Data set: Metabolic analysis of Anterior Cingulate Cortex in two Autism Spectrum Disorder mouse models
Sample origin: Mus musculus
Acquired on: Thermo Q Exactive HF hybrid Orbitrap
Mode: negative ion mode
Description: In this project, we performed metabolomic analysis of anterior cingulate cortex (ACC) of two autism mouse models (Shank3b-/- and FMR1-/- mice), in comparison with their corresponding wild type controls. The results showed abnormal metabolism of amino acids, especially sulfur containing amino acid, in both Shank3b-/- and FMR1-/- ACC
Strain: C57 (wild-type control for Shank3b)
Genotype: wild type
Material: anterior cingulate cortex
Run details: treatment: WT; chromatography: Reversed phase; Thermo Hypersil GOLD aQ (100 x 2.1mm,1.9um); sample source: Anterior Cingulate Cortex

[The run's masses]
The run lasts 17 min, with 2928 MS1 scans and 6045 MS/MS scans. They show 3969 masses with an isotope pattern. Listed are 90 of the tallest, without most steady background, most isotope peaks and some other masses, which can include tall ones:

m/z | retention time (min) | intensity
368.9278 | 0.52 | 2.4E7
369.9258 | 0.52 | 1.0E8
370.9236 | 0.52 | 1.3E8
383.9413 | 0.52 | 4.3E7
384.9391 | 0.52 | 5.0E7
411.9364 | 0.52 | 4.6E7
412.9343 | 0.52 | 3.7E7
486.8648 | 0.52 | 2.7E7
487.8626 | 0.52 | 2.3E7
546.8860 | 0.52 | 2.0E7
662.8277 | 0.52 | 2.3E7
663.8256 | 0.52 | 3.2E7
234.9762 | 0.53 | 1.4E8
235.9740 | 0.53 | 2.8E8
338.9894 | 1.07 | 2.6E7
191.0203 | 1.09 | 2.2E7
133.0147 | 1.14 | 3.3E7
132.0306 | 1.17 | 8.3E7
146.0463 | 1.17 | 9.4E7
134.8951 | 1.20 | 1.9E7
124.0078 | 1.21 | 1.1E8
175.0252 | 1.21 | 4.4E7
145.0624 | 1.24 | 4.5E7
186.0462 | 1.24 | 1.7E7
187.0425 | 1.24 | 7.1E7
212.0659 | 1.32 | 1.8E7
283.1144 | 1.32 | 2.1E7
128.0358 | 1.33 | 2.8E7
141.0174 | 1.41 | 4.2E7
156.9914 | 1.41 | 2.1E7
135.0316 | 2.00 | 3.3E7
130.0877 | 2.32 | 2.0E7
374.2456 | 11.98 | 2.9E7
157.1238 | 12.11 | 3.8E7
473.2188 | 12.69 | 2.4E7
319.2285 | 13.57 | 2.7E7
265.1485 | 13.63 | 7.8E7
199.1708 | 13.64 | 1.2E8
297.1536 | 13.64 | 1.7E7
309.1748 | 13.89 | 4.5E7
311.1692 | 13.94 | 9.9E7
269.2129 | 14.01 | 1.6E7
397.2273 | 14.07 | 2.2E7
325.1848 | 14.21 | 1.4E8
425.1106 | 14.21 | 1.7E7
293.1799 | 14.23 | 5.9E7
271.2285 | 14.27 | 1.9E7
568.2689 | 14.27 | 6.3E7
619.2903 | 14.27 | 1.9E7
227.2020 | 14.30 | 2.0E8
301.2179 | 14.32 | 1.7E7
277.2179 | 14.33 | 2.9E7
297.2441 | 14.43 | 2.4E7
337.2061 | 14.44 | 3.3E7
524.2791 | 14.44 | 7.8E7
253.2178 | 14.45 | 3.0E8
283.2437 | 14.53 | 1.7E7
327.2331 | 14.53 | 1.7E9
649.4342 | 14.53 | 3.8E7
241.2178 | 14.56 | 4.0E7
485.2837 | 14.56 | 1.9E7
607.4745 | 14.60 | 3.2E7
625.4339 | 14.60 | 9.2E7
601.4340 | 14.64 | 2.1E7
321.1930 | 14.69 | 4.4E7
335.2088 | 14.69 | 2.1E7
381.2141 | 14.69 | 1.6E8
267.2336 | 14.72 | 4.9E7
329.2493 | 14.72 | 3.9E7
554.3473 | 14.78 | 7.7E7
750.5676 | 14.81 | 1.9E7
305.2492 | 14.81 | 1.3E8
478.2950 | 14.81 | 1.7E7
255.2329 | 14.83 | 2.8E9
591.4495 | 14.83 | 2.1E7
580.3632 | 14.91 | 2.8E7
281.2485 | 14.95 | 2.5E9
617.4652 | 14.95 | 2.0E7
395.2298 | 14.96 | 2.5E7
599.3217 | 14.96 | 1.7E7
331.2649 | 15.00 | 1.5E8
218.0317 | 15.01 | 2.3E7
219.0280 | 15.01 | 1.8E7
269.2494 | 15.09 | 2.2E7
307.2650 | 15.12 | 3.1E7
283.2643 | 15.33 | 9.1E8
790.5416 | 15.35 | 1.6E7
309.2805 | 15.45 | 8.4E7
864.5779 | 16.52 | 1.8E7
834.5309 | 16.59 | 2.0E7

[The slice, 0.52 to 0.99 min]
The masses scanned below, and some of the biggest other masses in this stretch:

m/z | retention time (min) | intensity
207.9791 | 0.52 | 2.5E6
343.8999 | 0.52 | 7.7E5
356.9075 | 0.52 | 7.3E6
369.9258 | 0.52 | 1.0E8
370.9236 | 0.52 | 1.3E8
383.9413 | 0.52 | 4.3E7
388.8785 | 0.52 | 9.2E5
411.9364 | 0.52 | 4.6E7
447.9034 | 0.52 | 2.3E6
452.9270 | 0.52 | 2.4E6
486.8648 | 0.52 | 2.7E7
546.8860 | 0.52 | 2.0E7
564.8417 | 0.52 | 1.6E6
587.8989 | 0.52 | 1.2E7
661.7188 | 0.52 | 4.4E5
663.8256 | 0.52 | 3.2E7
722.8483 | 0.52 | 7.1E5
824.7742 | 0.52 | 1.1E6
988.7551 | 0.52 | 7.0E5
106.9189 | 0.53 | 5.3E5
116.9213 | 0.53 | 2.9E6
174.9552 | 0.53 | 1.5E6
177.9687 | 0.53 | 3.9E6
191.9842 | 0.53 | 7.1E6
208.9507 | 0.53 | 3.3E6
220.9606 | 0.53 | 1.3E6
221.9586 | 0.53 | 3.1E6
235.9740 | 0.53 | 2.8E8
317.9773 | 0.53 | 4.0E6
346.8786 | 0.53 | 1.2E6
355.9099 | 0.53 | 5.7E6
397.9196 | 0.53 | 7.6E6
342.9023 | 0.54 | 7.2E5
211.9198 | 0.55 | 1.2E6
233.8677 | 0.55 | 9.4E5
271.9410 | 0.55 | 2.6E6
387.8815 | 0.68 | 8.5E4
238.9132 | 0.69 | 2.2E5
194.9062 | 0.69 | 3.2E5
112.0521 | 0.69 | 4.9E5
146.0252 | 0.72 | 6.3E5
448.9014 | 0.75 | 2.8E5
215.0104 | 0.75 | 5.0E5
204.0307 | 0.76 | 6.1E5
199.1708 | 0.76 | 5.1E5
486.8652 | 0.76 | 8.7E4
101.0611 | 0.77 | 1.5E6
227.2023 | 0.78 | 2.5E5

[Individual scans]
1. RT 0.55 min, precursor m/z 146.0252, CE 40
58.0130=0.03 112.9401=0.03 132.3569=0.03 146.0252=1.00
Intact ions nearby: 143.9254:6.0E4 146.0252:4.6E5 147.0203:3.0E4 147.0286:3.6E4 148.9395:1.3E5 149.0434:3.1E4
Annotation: The ion is C8H4NO2-. This scan alone may not settle the call.

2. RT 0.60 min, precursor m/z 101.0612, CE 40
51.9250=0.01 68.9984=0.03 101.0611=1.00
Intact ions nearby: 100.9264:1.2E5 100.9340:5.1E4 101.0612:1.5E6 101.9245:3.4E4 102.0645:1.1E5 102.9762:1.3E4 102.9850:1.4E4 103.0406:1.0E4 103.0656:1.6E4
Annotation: Best ion formula, uncertain: C5H9O2-. This scan alone may not settle the call.

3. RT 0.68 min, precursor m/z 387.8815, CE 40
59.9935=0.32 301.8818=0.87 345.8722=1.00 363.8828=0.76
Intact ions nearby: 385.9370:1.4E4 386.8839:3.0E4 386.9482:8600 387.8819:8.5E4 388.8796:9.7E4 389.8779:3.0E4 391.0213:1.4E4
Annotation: Reads as inorganic or metal-containing ion.

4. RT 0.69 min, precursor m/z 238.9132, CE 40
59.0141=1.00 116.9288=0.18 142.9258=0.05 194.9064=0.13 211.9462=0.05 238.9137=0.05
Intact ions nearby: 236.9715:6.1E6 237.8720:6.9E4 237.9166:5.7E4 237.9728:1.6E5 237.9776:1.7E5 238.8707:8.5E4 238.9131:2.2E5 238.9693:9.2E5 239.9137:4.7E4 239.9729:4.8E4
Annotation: Reads as inorganic or metal-containing ion. The spectrum may be mixed.

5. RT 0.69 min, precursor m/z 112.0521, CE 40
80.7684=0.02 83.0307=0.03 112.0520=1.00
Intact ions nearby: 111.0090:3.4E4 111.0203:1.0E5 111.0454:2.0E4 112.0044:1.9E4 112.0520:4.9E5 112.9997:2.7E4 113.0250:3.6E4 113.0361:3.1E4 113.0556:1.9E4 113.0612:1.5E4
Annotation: Best ion formula, uncertain: C4H6N3O-. This scan alone may not settle the call.

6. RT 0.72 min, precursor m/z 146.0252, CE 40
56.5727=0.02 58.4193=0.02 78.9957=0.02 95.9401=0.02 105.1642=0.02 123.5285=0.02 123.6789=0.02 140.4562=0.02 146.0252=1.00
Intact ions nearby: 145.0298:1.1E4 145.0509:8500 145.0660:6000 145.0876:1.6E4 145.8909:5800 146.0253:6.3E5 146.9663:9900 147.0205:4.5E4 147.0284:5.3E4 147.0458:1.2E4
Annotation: Best ion formula, uncertain: C8H4NO2-. This scan alone may not settle the call.

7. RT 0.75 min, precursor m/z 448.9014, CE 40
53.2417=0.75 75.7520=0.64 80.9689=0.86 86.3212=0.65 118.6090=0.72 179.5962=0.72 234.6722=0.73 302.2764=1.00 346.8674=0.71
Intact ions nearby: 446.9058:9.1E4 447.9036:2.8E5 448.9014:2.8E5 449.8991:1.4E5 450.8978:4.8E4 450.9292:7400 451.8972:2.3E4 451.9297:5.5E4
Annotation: Reads as inorganic or metal-containing ion. This scan alone may not settle the call.

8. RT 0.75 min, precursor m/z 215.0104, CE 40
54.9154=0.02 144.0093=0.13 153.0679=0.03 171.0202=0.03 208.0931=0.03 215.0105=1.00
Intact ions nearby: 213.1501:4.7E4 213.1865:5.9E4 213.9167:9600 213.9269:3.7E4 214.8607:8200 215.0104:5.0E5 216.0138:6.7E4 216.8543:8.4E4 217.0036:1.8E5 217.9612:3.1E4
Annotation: Likely formula C10H4N2O4 ([M-H]-, ion C10H3N2O4-).
Possible structures for C10H4N2O4 [M-H]- (probability):
  pyrrolo[3,4-f]isoindole-1,3,5,7-tetrone, O=c1[nH]c(=O)c2cc3c(=O)[nH]c(=O)c3cc12: 0.38
  1,7-dihydropyrrolo[3,2-f]indole-2,3,5,6-tetrone, O=c1[nH]c2cc3[nH]c(=O)c(=O)c3cc2c1=O: 0.16
  1,5-dihydropyrrolo[2,3-f]indole-2,3,6,7-tetrone, O=c1[nH]c2cc3c(=O)c(=O)[nH]c3cc2c1=O: 0.07
  something else: 0.39

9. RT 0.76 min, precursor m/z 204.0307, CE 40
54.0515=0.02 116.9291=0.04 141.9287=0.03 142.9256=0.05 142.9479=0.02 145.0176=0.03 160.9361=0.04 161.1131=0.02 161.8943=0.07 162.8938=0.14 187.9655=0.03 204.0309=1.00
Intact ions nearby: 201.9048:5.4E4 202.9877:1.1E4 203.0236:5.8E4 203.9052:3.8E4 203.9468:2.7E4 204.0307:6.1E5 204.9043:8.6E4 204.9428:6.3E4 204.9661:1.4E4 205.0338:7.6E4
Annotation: Reads as inorganic or metal-containing ion.

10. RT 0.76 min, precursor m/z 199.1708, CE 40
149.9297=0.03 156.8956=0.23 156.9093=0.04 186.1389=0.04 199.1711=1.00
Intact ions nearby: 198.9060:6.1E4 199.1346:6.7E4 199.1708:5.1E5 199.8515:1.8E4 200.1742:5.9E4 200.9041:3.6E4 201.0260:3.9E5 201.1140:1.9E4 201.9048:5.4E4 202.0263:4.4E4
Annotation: The ion is C12H23O2-.

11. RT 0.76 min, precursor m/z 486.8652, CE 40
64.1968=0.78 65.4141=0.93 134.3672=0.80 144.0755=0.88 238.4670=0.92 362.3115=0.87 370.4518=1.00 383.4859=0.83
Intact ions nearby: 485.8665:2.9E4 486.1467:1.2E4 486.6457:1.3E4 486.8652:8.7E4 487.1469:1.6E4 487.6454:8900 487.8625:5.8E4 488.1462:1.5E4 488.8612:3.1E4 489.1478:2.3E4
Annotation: Reads as inorganic or metal-containing ion. This scan alone may not settle the call.

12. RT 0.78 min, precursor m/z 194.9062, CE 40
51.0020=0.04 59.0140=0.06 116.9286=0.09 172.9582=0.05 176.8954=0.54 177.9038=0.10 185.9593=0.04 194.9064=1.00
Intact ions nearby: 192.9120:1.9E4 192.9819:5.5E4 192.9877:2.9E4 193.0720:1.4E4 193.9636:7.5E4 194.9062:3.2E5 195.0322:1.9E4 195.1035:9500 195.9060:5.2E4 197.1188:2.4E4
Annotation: Reads as inorganic or metal-containing ion.

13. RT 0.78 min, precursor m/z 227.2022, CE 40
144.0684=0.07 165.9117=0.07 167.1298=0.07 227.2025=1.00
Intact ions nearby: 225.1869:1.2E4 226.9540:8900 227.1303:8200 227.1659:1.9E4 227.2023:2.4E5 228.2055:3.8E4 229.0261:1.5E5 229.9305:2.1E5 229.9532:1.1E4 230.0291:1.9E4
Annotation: The ion is C14H27O2-.

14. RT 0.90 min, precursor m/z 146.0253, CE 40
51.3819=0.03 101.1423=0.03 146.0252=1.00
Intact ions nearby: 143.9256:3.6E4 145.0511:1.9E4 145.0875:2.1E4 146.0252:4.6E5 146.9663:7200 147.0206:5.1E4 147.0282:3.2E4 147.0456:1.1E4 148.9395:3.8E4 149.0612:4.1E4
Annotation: Best ion formula, uncertain: C8H4NO2-. This scan alone may not settle the call.

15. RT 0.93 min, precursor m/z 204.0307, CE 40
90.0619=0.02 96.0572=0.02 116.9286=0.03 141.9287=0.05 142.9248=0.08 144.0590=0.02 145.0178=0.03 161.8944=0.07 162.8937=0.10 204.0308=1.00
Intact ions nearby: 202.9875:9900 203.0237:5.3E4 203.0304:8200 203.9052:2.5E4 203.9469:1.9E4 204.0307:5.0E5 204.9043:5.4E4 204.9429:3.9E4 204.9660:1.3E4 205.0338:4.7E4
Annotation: Reads as inorganic or metal-containing ion.

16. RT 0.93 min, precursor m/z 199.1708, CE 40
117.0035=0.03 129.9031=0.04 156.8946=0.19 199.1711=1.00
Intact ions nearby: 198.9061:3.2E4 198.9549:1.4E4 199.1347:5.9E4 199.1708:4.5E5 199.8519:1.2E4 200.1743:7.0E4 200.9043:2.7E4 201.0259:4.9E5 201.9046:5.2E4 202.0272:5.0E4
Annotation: The ion is C12H23O2-.

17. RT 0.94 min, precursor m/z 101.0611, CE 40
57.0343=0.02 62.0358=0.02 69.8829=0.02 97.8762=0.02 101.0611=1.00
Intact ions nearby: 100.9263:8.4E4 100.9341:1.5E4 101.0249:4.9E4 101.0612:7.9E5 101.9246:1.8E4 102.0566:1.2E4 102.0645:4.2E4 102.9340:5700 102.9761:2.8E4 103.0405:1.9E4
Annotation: Likely formula C5H10O2 ([M-H]-, ion C5H9O2-).

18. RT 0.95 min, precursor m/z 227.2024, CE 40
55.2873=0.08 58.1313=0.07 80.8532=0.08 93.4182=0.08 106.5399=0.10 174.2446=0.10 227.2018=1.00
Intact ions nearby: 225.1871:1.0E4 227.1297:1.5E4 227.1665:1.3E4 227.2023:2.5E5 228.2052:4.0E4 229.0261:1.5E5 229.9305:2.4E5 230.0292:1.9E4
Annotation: Best ion formula, uncertain: C14H27O2-. This scan alone may not settle the call.

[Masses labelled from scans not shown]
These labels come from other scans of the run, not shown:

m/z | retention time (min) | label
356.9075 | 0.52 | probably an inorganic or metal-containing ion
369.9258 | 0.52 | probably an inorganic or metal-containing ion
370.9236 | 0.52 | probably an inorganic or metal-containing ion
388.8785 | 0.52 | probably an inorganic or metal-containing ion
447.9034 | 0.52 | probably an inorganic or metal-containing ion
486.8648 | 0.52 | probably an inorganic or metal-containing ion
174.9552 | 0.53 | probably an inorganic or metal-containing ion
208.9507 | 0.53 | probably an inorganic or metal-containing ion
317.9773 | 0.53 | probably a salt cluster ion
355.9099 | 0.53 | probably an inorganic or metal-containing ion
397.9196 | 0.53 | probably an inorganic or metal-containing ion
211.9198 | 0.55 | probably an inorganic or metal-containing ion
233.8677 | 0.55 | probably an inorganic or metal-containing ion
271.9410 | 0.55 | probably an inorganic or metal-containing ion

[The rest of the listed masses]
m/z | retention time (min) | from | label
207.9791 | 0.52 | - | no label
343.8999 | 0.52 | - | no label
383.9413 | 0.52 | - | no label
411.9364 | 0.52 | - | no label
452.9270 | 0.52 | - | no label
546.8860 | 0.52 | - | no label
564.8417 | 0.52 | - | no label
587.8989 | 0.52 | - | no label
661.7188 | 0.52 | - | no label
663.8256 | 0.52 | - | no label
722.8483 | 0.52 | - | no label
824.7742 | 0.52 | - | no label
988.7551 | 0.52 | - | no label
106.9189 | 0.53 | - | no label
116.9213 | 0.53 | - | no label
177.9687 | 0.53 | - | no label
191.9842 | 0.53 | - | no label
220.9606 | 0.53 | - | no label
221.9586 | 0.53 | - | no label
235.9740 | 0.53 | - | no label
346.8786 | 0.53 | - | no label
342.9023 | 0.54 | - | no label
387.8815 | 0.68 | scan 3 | probably an inorganic or metal-containing ion
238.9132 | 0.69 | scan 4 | probably an inorganic or metal-containing ion
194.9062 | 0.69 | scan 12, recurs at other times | probably an inorganic or metal-containing ion (perhaps background, or a peak's tail)
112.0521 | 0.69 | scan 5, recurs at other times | tentatively C4H6N3O- (perhaps background, or a peak's tail)
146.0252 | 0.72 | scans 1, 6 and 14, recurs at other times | probably C8H4NO2- (perhaps background, or a peak's tail)
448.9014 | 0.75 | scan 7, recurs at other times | probably an inorganic or metal-containing ion (perhaps background, or a peak's tail)
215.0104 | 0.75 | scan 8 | probably C10H4N2O4 [M-H]-
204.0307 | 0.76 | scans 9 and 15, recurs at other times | probably an inorganic or metal-containing ion (perhaps background, or a peak's tail)
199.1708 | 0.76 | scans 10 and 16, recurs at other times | probably C12H23O2- (perhaps background, or a peak's tail)
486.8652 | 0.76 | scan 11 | probably an inorganic or metal-containing ion
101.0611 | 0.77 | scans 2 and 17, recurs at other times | probably C5H10O2 [M-H]- (perhaps background, or a peak's tail)
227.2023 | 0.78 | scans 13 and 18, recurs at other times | probably C14H27O2- (perhaps background, or a peak's tail)